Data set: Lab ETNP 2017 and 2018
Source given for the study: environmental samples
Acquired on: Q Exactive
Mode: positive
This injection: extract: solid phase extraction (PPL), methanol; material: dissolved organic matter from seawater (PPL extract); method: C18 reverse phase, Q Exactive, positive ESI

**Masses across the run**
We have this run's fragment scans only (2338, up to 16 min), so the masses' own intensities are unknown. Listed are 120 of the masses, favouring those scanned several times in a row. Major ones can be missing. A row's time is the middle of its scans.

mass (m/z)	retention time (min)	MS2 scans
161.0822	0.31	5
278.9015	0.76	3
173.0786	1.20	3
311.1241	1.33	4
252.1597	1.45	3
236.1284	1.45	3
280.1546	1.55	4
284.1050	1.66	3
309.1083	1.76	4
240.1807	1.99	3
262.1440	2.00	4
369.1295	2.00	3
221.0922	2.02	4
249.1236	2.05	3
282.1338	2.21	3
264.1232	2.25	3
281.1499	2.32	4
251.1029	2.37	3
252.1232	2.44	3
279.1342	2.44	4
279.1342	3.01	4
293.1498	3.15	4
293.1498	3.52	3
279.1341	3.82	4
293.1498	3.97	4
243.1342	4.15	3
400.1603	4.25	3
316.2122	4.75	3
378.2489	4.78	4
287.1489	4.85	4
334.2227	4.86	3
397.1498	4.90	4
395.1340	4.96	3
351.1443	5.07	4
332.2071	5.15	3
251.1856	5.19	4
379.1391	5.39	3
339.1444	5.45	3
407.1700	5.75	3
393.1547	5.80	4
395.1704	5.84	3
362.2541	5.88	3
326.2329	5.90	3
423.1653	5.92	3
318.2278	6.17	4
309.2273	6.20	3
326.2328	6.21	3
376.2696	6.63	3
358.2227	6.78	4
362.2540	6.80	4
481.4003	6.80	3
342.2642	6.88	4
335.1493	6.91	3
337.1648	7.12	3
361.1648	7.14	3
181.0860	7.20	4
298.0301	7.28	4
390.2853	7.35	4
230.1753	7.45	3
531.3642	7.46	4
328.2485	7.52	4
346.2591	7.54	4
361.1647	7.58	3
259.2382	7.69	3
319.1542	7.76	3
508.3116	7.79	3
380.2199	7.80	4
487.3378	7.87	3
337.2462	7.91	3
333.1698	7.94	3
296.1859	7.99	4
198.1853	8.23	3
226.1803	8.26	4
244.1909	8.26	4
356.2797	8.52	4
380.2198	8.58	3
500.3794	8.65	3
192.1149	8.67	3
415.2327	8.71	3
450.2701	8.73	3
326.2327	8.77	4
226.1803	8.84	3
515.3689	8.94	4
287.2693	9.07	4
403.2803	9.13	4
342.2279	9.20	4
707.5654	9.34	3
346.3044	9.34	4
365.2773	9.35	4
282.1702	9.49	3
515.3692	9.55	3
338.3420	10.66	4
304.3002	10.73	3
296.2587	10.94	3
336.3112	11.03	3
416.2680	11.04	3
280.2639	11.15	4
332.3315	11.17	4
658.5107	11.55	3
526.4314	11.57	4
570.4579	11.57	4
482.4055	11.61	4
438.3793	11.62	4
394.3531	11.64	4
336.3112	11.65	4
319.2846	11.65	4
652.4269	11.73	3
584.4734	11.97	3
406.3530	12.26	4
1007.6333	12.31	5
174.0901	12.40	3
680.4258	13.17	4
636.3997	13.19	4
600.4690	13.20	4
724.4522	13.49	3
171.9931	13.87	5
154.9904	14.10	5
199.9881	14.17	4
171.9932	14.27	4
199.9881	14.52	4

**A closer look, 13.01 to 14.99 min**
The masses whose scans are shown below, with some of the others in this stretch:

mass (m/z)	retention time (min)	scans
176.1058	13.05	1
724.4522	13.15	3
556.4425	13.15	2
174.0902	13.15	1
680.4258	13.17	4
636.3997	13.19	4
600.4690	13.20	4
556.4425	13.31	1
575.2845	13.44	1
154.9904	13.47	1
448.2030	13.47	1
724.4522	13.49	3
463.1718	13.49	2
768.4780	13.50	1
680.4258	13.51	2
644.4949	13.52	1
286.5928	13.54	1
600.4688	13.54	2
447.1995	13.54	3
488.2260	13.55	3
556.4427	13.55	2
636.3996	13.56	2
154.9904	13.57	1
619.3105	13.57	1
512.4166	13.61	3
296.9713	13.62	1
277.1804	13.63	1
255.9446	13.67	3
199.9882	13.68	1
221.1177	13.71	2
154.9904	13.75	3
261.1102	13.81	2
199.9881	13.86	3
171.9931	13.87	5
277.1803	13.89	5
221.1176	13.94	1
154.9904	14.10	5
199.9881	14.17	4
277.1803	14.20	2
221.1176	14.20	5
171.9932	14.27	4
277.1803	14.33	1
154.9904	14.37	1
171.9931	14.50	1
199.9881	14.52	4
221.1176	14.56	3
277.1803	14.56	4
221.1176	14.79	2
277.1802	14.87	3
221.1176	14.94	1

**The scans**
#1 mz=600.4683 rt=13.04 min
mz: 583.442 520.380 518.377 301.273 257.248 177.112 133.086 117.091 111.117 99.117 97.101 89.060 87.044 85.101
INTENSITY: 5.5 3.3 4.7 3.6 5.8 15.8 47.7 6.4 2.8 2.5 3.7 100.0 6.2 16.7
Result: Ion formula C30H66NO10+; adduct and structure open. Estimated probability 1.00. Class: Organooxygen compounds.
Peaks: m/z 85.101 C6H13+ | m/z 87.044 C4H7O2+ | m/z 89.060 C4H9O2+ | m/z 117.091 C6H13O2+ | m/z 133.086 C6H13O3+ | m/z 177.112 C8H17O4+ | m/z 257.248 C16H33O2+ | m/z 583.442 C30H63O10+

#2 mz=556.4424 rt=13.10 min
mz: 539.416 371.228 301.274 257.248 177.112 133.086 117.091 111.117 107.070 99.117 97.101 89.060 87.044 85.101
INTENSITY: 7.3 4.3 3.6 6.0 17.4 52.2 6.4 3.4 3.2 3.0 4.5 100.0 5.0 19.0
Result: Ion formula C28H62NO9+; adduct and structure open. Estimated probability 1.00. Class: Organooxygen compounds.
Peaks: m/z 85.101 C6H13+ | m/z 87.044 C4H7O2+ | m/z 89.060 C4H9O2+ | m/z 97.101 C7H13+ | m/z 117.091 C6H13O2+ | m/z 133.086 C6H13O3+ | m/z 177.112 C8H17O4+ | m/z 257.248 C16H33O2+ | m/z 371.228 C16H35O9+ | m/z 539.416 C28H59O9+

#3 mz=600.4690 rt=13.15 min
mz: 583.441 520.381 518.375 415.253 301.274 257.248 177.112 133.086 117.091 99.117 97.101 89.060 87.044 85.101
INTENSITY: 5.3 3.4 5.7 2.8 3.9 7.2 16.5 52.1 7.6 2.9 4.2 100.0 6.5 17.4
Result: Ion formula C30H66NO10+; adduct and structure open. Estimated probability 1.00. Class: Organooxygen compounds.
Peaks: m/z 85.101 C6H13+ | m/z 87.044 C4H7O2+ | m/z 89.060 C4H9O2+ | m/z 97.101 C7H13+ | m/z 117.091 C6H13O2+ | m/z 133.086 C6H13O3+ | m/z 177.112 C8H17O4+ | m/z 257.248 C16H33O2+ | m/z 583.441 C30H63O10+

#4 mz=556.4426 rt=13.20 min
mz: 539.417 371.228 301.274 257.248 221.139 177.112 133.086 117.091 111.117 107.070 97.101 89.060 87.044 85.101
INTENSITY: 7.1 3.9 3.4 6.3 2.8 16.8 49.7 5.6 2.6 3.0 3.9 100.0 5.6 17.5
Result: Ion formula C28H62NO9+; adduct and structure open. Estimated probability 1.00. Class: Organooxygen compounds.
Peaks: m/z 85.101 C6H13+ | m/z 87.044 C4H7O2+ | m/z 89.060 C4H9O2+ | m/z 117.091 C6H13O2+ | m/z 133.086 C6H13O3+ | m/z 177.112 C8H17O4+ | m/z 257.248 C16H33O2+ | m/z 539.417 C28H59O9+

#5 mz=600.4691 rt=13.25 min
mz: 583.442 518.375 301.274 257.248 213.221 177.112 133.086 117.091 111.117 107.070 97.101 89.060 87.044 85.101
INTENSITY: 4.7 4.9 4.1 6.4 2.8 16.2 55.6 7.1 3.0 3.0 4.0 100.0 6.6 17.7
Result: Ion formula C30H66NO10+; adduct and structure open. Estimated probability 1.00. Class: Organooxygen compounds.
Peaks: m/z 85.101 C6H13+ | m/z 87.044 C4H7O2+ | m/z 89.060 C4H9O2+ | m/z 97.101 C7H13+ | m/z 117.091 C6H13O2+ | m/z 133.086 C6H13O3+ | m/z 177.112 C8H17O4+ | m/z 257.248 C16H33O2+ | m/z 301.274 C18H37O3+ | m/z 583.442 C30H63O10+

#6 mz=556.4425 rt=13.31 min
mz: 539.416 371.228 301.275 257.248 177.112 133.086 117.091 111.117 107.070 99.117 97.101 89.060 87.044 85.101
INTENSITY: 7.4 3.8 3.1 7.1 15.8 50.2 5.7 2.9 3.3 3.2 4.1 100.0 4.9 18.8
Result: Ion formula C28H62NO9+; adduct and structure open. Estimated probability 1.00. Class: Organooxygen compounds.
Peaks: m/z 85.101 C6H13+ | m/z 87.044 C4H7O2+ | m/z 89.060 C4H9O2+ | m/z 97.101 C7H13+ | m/z 117.091 C6H13O2+ | m/z 133.086 C6H13O3+ | m/z 177.112 C8H17O4+ | m/z 257.248 C16H33O2+ | m/z 539.416 C28H59O9+

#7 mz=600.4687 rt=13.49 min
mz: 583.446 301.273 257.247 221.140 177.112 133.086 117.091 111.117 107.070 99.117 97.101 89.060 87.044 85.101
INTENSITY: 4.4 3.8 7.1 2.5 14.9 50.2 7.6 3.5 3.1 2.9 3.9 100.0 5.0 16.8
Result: Ion formula C30H66NO10+; adduct and structure open. Estimated probability 1.00. Class: Organooxygen compounds.
Peaks: m/z 85.101 C6H13+ | m/z 87.044 C4H7O2+ | m/z 89.060 C4H9O2+ | m/z 117.091 C6H13O2+ | m/z 133.086 C6H13O3+ | m/z 177.112 C8H17O4+ | m/z 257.247 C16H33O2+

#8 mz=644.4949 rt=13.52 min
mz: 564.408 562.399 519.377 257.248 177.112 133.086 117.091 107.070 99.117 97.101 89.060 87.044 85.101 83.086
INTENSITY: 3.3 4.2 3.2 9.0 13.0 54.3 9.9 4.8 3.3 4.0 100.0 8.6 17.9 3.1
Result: Ion formula C32H70NO11+; adduct and structure open. Estimated probability 0.99. Class: Organooxygen compounds.
Peaks: m/z 85.101 C6H13+ | m/z 87.044 C4H7O2+ | m/z 89.060 C4H9O2+ | m/z 97.101 C7H13+ | m/z 107.070 C4H11O3+ | m/z 117.091 C6H13O2+ | m/z 133.086 C6H13O3+ | m/z 177.112 C8H17O4+ | m/z 257.248 C16H33O2+

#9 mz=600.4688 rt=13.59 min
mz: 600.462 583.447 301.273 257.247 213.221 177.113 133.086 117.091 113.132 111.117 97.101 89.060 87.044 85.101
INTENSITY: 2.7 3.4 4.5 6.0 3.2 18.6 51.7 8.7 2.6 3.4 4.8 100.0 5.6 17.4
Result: Ion formula C30H66NO10+; adduct and structure open. Estimated probability 1.00.
Peaks: m/z 85.101 C6H13+ | m/z 87.044 C4H7O2+ | m/z 89.060 C4H9O2+ | m/z 97.101 C7H13+ | m/z 117.091 C6H13O2+ | m/z 133.086 C6H13O3+ | m/z 177.113 C8H17O4+ | m/z 257.247 C16H33O2+ | m/z 301.273 C18H37O3+ | m/z 600.462 precursor

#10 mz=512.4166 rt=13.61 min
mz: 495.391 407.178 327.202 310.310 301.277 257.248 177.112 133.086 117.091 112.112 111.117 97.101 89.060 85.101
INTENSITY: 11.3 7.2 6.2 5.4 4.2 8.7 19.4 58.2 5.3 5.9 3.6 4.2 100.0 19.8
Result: Ion formula C26H58NO8+; adduct and structure open. Estimated probability 0.99.
Peaks: m/z 85.101 C6H13+ | m/z 89.060 C4H9O2+ | m/z 97.101 C7H13+ | m/z 117.091 C6H13O2+ | m/z 133.086 C6H13O3+ | m/z 177.112 C8H17O4+ | m/z 257.248 C16H33O2+ | m/z 327.202 C14H31O8+ | m/z 495.391 C26H55O8+

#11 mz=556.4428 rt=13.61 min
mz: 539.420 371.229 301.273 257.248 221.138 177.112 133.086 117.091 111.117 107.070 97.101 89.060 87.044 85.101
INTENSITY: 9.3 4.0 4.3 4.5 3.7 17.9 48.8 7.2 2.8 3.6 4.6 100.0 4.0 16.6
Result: Ion formula C28H62NO9+; adduct and structure open. Estimated probability 1.00.
Peaks: m/z 85.101 C6H13+ | m/z 87.044 C4H7O2+ | m/z 89.060 C4H9O2+ | m/z 97.101 C7H13+ | m/z 117.091 C6H13O2+ | m/z 133.086 C6H13O3+ | m/z 177.112 C8H17O4+ | m/z 257.248 C16H33O2+ | m/z 371.229 C16H35O9+

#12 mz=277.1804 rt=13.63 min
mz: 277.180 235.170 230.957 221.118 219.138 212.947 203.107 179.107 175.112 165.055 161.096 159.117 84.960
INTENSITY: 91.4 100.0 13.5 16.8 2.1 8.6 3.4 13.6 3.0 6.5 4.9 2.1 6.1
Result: Ion formula C17H25O3+; adduct and structure open. Estimated probability 0.99.
Peaks: m/z 161.096 C11H13O+ | m/z 165.055 C9H9O3+ | m/z 179.107 C11H15O2+ | m/z 221.118 C13H17O3+ | m/z 235.170 C15H23O2+ | m/z 277.180 precursor

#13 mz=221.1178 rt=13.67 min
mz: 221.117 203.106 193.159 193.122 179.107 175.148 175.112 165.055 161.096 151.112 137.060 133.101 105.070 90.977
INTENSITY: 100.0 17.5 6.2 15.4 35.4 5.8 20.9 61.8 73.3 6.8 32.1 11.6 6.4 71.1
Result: Ion formula C13H17O3+; adduct and structure open. Estimated probability 0.99.
Peaks: m/z 105.070 C8H9+ | m/z 133.101 C10H13+ | m/z 137.060 C8H9O2+ | m/z 151.112 C10H15O+ | m/z 161.096 C11H13O+ | m/z 165.055 C9H9O3+ | m/z 175.112 C12H15O+ | m/z 179.107 C11H15O2+ | m/z 193.122 C12H17O2+ | m/z 203.106 C13H15O2+ | m/z 221.117 precursor

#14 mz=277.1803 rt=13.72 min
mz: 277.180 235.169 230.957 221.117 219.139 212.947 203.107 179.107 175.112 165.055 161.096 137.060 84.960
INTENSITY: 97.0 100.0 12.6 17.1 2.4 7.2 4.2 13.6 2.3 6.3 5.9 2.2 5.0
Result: Ion formula C17H25O3+; adduct and structure open. Estimated probability 0.99.
Peaks: m/z 161.096 C11H13O+ | m/z 165.055 C9H9O3+ | m/z 179.107 C11H15O2+ | m/z 203.107 C13H15O2+ | m/z 221.117 C13H17O3+ | m/z 235.169 C15H23O2+ | m/z 277.180 precursor

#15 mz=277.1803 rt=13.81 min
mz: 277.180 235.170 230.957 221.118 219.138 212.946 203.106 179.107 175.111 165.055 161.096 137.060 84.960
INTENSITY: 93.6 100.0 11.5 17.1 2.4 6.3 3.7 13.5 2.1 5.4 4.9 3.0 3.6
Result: Ion formula C17H25O3+; adduct and structure open. Estimated probability 0.99.
Peaks: m/z 161.096 C11H13O+ | m/z 165.055 C9H9O3+ | m/z 179.107 C11H15O2+ | m/z 221.118 C13H17O3+ | m/z 235.170 C15H23O2+ | m/z 277.180 precursor

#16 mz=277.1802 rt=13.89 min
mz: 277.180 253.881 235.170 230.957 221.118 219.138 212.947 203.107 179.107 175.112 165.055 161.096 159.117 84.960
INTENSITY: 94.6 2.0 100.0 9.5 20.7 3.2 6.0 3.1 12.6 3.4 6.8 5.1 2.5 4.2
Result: Ion formula C17H25O3+; adduct and structure open. Estimated probability 0.99.
Peaks: m/z 161.096 C11H13O+ | m/z 165.055 C9H9O3+ | m/z 179.107 C11H15O2+ | m/z 221.118 C13H17O3+ | m/z 235.170 C15H23O2+ | m/z 277.180 precursor

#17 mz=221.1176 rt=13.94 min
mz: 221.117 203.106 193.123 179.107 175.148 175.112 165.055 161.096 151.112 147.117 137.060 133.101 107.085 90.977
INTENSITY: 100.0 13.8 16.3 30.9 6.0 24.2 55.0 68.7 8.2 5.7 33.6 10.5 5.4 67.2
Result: Ion formula C13H17O3+; adduct and structure open. Estimated probability 0.99.
Peaks: m/z 107.085 C8H11+ | m/z 133.101 C10H13+ | m/z 137.060 C8H9O2+ | m/z 147.117 C11H15+ | m/z 151.112 C10H15O+ | m/z 161.096 C11H13O+ | m/z 165.055 C9H9O3+ | m/z 175.112 C12H15O+ | m/z 179.107 C11H15O2+ | m/z 193.123 C12H17O2+ | m/z 203.106 C13H15O2+ | m/z 221.117 precursor

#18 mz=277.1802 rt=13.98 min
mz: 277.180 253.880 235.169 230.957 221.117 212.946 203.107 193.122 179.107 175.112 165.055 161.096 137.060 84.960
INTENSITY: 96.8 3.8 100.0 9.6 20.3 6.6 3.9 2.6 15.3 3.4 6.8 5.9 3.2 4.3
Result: Ion formula C17H25O3+; adduct and structure open. Estimated probability 0.99.
Peaks: m/z 161.096 C11H13O+ | m/z 165.055 C9H9O3+ | m/z 179.107 C11H15O2+ | m/z 221.117 C13H17O3+ | m/z 235.169 C15H23O2+ | m/z 277.180 precursor

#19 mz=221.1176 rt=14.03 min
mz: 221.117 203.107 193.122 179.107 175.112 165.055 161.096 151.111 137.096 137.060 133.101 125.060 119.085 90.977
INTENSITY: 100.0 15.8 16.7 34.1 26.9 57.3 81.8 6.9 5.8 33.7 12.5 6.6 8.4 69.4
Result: Ion formula C13H17O3+; adduct and structure open. Estimated probability 0.99.
Peaks: m/z 119.085 C9H11+ | m/z 125.060 C7H9O2+ | m/z 133.101 C10H13+ | m/z 137.060 C8H9O2+ | m/z 137.096 C9H13O+ | m/z 151.111 C10H15O+ | m/z 161.096 C11H13O+ | m/z 165.055 C9H9O3+ | m/z 175.112 C12H15O+ | m/z 179.107 C11H15O2+ | m/z 193.122 C12H17O2+ | m/z 203.107 C13H15O2+ | m/z 221.117 precursor

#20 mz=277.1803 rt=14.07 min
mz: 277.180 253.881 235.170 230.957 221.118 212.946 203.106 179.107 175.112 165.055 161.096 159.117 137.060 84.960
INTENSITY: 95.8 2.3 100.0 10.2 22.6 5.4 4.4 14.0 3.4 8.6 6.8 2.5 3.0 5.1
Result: Ion formula C17H25O3+; adduct and structure open. Estimated probability 0.99.
Peaks: m/z 161.096 C11H13O+ | m/z 165.055 C9H9O3+ | m/z 179.107 C11H15O2+ | m/z 203.106 C13H15O2+ | m/z 221.118 C13H17O3+ | m/z 235.170 C15H23O2+ | m/z 277.180 precursor

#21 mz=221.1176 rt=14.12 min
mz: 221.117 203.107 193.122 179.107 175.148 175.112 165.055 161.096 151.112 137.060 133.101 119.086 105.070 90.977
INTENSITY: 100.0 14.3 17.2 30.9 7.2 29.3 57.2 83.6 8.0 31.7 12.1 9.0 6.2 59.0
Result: Ion formula C13H17O3+; adduct and structure open. Estimated probability 0.99.
Peaks: m/z 105.070 C8H9+ | m/z 119.086 C9H11+ | m/z 133.101 C10H13+ | m/z 137.060 C8H9O2+ | m/z 151.112 C10H15O+ | m/z 161.096 C11H13O+ | m/z 165.055 C9H9O3+ | m/z 175.112 C12H15O+ | m/z 179.107 C11H15O2+ | m/z 193.122 C12H17O2+ | m/z 203.107 C13H15O2+ | m/z 221.117 precursor

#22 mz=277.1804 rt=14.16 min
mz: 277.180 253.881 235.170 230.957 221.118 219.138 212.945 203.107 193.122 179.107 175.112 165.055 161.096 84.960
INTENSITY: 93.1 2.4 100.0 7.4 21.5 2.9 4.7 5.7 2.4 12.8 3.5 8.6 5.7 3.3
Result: Ion formula C17H25O3+; adduct and structure open. Estimated probability 0.99.
Peaks: m/z 161.096 C11H13O+ | m/z 165.055 C9H9O3+ | m/z 179.107 C11H15O2+ | m/z 203.107 C13H15O2+ | m/z 221.118 C13H17O3+ | m/z 235.170 C15H23O2+ | m/z 277.180 precursor

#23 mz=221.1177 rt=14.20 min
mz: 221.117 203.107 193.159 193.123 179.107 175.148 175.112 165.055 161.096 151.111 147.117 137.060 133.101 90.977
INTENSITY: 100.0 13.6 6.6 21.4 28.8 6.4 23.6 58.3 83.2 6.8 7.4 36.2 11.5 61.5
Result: Ion formula C13H17O3+; adduct and structure open. Estimated probability 0.99.
Peaks: m/z 133.101 C10H13+ | m/z 137.060 C8H9O2+ | m/z 147.117 C11H15+ | m/z 151.111 C10H15O+ | m/z 161.096 C11H13O+ | m/z 165.055 C9H9O3+ | m/z 175.112 C12H15O+ | m/z 179.107 C11H15O2+ | m/z 193.123 C12H17O2+ | m/z 203.107 C13H15O2+ | m/z 221.117 precursor

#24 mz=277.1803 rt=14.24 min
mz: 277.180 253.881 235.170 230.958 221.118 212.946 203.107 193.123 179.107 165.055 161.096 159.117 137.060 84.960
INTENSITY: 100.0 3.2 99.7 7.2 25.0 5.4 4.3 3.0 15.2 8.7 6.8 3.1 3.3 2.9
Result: Ion formula C17H25O3+; adduct and structure open. Estimated probability 0.99.
Peaks: m/z 161.096 C11H13O+ | m/z 165.055 C9H9O3+ | m/z 179.107 C11H15O2+ | m/z 203.107 C13H15O2+ | m/z 221.118 C13H17O3+ | m/z 235.170 C15H23O2+ | m/z 277.180 precursor

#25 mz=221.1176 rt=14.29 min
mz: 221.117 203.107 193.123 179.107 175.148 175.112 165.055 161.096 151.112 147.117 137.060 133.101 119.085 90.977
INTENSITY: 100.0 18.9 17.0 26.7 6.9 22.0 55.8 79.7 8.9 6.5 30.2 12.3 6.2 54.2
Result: Ion formula C13H17O3+; adduct and structure open. Estimated probability 0.99.
Peaks: m/z 119.085 C9H11+ | m/z 133.101 C10H13+ | m/z 137.060 C8H9O2+ | m/z 147.117 C11H15+ | m/z 151.112 C10H15O+ | m/z 161.096 C11H13O+ | m/z 165.055 C9H9O3+ | m/z 175.112 C12H15O+ | m/z 179.107 C11H15O2+ | m/z 193.123 C12H17O2+ | m/z 203.107 C13H15O2+ | m/z 221.117 precursor

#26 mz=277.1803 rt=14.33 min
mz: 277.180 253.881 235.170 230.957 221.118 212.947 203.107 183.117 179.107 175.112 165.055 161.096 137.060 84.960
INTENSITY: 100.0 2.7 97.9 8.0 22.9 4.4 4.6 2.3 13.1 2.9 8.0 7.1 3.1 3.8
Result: Ion formula C17H25O3+; adduct and structure open. Estimated probability 0.99.
Peaks: m/z 161.096 C11H13O+ | m/z 165.055 C9H9O3+ | m/z 179.107 C11H15O2+ | m/z 203.107 C13H15O2+ | m/z 221.118 C13H17O3+ | m/z 235.170 C15H23O2+ | m/z 277.180 precursor

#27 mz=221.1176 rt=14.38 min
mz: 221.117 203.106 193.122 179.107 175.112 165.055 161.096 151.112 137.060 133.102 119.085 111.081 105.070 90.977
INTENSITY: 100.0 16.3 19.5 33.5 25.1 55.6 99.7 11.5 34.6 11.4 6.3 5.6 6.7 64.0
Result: Ion formula C13H17O3+; adduct and structure open. Estimated probability 0.99.
Peaks: m/z 105.070 C8H9+ | m/z 111.081 C7H11O+ | m/z 119.085 C9H11+ | m/z 133.102 C10H13+ | m/z 137.060 C8H9O2+ | m/z 151.112 C10H15O+ | m/z 161.096 C11H13O+ | m/z 165.055 C9H9O3+ | m/z 175.112 C12H15O+ | m/z 179.107 C11H15O2+ | m/z 193.122 C12H17O2+ | m/z 203.106 C13H15O2+ | m/z 221.117 precursor

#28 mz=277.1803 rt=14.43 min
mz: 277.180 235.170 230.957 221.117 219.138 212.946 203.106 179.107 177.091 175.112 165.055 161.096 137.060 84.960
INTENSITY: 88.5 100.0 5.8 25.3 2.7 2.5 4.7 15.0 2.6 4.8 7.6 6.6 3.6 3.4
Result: Ion formula C17H25O3+; adduct and structure open. Estimated probability 0.99.
Peaks: m/z 161.096 C11H13O+ | m/z 165.055 C9H9O3+ | m/z 175.112 C12H15O+ | m/z 179.107 C11H15O2+ | m/z 203.106 C13H15O2+ | m/z 221.117 C13H17O3+ | m/z 235.170 C15H23O2+ | m/z 277.180 precursor

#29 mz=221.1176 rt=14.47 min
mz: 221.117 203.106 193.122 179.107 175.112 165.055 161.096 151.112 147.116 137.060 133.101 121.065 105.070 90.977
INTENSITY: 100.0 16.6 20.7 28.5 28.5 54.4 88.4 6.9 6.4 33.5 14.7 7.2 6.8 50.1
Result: Ion formula C13H17O3+; adduct and structure open. Estimated probability 0.99.
Peaks: m/z 105.070 C8H9+ | m/z 121.065 C8H9O+ | m/z 133.101 C10H13+ | m/z 137.060 C8H9O2+ | m/z 147.116 C11H15+ | m/z 151.112 C10H15O+ | m/z 161.096 C11H13O+ | m/z 165.055 C9H9O3+ | m/z 175.112 C12H15O+ | m/z 179.107 C11H15O2+ | m/z 193.122 C12H17O2+ | m/z 203.106 C13H15O2+ | m/z 221.117 precursor

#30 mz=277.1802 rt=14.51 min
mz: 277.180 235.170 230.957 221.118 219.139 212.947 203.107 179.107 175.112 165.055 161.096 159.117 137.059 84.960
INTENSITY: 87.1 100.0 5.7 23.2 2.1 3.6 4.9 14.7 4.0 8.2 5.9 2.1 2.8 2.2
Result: Ion formula C17H25O3+; adduct and structure open. Estimated probability 0.99.
Peaks: m/z 161.096 C11H13O+ | m/z 165.055 C9H9O3+ | m/z 179.107 C11H15O2+ | m/z 203.107 C13H15O2+ | m/z 221.118 C13H17O3+ | m/z 235.170 C15H23O2+ | m/z 277.180 precursor

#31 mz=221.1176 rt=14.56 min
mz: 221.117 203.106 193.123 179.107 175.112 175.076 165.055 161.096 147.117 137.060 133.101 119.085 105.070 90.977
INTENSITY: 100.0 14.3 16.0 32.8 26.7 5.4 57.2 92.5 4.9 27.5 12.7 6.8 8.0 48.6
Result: Ion formula C13H17O3+; adduct and structure open. Estimated probability 0.99.
Peaks: m/z 105.070 C8H9+ | m/z 119.085 C9H11+ | m/z 133.101 C10H13+ | m/z 137.060 C8H9O2+ | m/z 147.117 C11H15+ | m/z 161.096 C11H13O+ | m/z 165.055 C9H9O3+ | m/z 175.076 C11H11O2+ | m/z 175.112 C12H15O+ | m/z 179.107 C11H15O2+ | m/z 193.123 C12H17O2+ | m/z 203.106 C13H15O2+ | m/z 221.117 precursor

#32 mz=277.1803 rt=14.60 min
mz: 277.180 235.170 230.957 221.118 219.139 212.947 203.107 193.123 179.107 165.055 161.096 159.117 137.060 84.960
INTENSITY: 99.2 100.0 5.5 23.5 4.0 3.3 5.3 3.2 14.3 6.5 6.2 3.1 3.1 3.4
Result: Ion formula C17H25O3+; adduct and structure open. Estimated probability 0.99.
Peaks: m/z 161.096 C11H13O+ | m/z 165.055 C9H9O3+ | m/z 179.107 C11H15O2+ | m/z 203.107 C13H15O2+ | m/z 219.139 C14H19O2+ | m/z 221.118 C13H17O3+ | m/z 235.170 C15H23O2+ | m/z 277.180 precursor

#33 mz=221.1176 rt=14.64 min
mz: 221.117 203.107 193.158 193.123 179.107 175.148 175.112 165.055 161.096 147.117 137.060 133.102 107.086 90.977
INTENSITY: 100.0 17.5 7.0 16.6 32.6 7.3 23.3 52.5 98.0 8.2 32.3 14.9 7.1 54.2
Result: Ion formula C13H17O3+; adduct and structure open. Estimated probability 0.99.
Peaks: m/z 107.086 C8H11+ | m/z 133.102 C10H13+ | m/z 137.060 C8H9O2+ | m/z 147.117 C11H15+ | m/z 161.096 C11H13O+ | m/z 165.055 C9H9O3+ | m/z 175.112 C12H15O+ | m/z 179.107 C11H15O2+ | m/z 193.123 C12H17O2+ | m/z 203.107 C13H15O2+ | m/z 221.117 precursor

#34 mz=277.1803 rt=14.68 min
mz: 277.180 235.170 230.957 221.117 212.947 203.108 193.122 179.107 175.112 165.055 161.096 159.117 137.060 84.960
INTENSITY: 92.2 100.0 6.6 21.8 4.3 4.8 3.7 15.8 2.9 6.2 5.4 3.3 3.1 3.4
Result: Ion formula C17H25O3+; adduct and structure open. Estimated probability 0.99.
Peaks: m/z 161.096 C11H13O+ | m/z 165.055 C9H9O3+ | m/z 179.107 C11H15O2+ | m/z 203.108 C13H15O2+ | m/z 221.117 C13H17O3+ | m/z 235.170 C15H23O2+ | m/z 277.180 precursor

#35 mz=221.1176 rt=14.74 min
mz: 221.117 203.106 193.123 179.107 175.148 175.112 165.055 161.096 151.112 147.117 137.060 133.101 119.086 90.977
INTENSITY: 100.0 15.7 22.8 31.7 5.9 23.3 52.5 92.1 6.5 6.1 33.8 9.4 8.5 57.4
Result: Ion formula C13H17O3+; adduct and structure open. Estimated probability 0.99.
Peaks: m/z 119.086 C9H11+ | m/z 133.101 C10H13+ | m/z 137.060 C8H9O2+ | m/z 147.117 C11H15+ | m/z 151.112 C10H15O+ | m/z 161.096 C11H13O+ | m/z 165.055 C9H9O3+ | m/z 175.112 C12H15O+ | m/z 179.107 C11H15O2+ | m/z 193.123 C12H17O2+ | m/z 203.106 C13H15O2+ | m/z 221.117 precursor

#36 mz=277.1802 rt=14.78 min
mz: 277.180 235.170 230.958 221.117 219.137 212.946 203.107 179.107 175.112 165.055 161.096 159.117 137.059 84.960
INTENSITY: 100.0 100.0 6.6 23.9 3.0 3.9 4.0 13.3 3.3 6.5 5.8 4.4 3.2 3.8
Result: Ion formula C17H25O3+; adduct and structure open. Estimated probability 0.99.
Peaks: m/z 159.117 C12H15+ | m/z 161.096 C11H13O+ | m/z 165.055 C9H9O3+ | m/z 179.107 C11H15O2+ | m/z 203.107 C13H15O2+ | m/z 221.117 C13H17O3+ | m/z 235.170 C15H23O2+ | m/z 277.180 precursor

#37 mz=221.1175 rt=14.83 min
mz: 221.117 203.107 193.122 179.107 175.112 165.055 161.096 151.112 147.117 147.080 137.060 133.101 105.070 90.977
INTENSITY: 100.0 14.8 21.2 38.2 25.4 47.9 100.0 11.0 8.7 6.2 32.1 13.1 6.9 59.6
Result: Ion formula C13H17O3+; adduct and structure open. Estimated probability 0.99.
Peaks: m/z 105.070 C8H9+ | m/z 133.101 C10H13+ | m/z 137.060 C8H9O2+ | m/z 147.080 C10H11O+ | m/z 147.117 C11H15+ | m/z 151.112 C10H15O+ | m/z 161.096 C11H13O+ | m/z 165.055 C9H9O3+ | m/z 175.112 C12H15O+ | m/z 179.107 C11H15O2+ | m/z 193.122 C12H17O2+ | m/z 203.107 C13H15O2+ | m/z 221.117 precursor

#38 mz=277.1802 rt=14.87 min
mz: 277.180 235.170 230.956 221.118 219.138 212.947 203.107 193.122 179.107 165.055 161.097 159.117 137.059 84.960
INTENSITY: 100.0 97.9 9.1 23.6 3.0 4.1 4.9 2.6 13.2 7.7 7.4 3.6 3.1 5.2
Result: Ion formula C17H25O3+; adduct and structure open. Estimated probability 0.99.
Peaks: m/z 161.097 C11H13O+ | m/z 165.055 C9H9O3+ | m/z 179.107 C11H15O2+ | m/z 203.107 C13H15O2+ | m/z 221.118 C13H17O3+ | m/z 235.170 C15H23O2+ | m/z 277.180 precursor

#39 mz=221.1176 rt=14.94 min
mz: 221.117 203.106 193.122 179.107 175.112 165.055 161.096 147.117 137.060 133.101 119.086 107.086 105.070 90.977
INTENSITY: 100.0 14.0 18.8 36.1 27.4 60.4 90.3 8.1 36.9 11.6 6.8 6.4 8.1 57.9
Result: Ion formula C13H17O3+; adduct and structure open. Estimated probability 0.99.
Peaks: m/z 105.070 C8H9+ | m/z 107.086 C8H11+ | m/z 119.086 C9H11+ | m/z 133.101 C10H13+ | m/z 137.060 C8H9O2+ | m/z 147.117 C11H15+ | m/z 161.096 C11H13O+ | m/z 165.055 C9H9O3+ | m/z 175.112 C12H15O+ | m/z 179.107 C11H15O2+ | m/z 193.122 C12H17O2+ | m/z 203.106 C13H15O2+ | m/z 221.117 precursor

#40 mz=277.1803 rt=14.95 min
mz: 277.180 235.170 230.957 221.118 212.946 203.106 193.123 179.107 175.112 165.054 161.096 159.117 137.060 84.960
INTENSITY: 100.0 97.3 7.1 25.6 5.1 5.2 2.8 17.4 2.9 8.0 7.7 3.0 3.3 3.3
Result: Ion formula C17H25O3+; adduct and structure open. Estimated probability 0.99.
Peaks: m/z 161.096 C11H13O+ | m/z 165.054 C9H9O3+ | m/z 179.107 C11H15O2+ | m/z 203.106 C13H15O2+ | m/z 221.118 C13H17O3+ | m/z 235.170 C15H23O2+ | m/z 277.180 precursor

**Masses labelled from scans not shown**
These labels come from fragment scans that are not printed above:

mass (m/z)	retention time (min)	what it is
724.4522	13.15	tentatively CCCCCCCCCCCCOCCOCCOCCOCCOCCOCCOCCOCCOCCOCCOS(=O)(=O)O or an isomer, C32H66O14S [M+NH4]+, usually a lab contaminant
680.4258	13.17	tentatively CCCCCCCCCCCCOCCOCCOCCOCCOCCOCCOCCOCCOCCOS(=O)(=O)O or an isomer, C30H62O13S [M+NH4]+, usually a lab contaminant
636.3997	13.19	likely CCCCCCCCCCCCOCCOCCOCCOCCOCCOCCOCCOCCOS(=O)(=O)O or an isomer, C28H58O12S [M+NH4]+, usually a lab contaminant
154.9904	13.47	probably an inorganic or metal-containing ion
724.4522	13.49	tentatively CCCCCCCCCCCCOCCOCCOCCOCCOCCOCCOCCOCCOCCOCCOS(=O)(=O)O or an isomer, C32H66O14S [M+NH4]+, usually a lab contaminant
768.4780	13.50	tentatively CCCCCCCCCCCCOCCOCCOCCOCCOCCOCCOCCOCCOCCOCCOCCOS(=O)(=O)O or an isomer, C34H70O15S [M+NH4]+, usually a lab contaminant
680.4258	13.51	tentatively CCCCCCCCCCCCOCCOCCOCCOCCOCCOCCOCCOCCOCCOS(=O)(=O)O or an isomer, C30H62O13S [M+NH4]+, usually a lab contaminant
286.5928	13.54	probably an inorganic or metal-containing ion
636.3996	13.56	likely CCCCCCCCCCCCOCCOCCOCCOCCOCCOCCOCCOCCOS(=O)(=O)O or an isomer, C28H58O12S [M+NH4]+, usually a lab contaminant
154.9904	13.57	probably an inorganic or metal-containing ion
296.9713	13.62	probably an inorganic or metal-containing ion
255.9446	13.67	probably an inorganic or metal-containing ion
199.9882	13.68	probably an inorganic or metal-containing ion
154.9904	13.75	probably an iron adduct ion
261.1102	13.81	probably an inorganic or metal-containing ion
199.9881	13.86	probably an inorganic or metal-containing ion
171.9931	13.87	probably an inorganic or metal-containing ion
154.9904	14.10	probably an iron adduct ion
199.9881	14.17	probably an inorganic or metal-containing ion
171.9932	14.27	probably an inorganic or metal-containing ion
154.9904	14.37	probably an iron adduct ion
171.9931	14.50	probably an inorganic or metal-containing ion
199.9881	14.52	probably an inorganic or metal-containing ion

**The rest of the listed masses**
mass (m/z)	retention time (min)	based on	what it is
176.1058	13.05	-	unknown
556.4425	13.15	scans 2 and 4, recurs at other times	C28H62NO9+ (perhaps background, or a peak's tail)
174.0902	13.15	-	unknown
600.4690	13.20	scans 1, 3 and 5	C30H66NO10+
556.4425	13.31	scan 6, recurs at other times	C28H62NO9+ (perhaps background, or a peak's tail)
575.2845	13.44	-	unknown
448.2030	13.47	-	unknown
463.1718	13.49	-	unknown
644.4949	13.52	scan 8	C32H70NO11+
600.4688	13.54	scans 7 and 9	C30H66NO10+
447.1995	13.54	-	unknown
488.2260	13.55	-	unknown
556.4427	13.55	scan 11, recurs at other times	C28H62NO9+ (perhaps background, or a peak's tail)
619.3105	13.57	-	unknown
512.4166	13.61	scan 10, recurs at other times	C26H58NO8+ (perhaps background, or a peak's tail)
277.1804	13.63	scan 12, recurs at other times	C17H25O3+ (perhaps background, or a peak's tail)
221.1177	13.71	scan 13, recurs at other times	C13H17O3+ (perhaps background, or a peak's tail)
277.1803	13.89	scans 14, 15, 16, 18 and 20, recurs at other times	C17H25O3+ (perhaps background, or a peak's tail)
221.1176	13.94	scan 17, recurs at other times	C13H17O3+ (perhaps background, or a peak's tail)
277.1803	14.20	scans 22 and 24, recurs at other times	C17H25O3+ (perhaps background, or a peak's tail)
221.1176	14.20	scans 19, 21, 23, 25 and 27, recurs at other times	C13H17O3+ (perhaps background, or a peak's tail)
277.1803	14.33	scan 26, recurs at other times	C17H25O3+ (perhaps background, or a peak's tail)
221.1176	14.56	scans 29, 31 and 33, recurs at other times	C13H17O3+ (perhaps background, or a peak's tail)
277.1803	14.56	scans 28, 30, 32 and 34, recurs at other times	C17H25O3+ (perhaps background, or a peak's tail)
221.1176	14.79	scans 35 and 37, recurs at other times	C13H17O3+ (perhaps background, or a peak's tail)
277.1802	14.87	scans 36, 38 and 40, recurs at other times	C17H25O3+ (perhaps background, or a peak's tail)
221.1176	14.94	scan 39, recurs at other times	C13H17O3+ (perhaps background, or a peak's tail)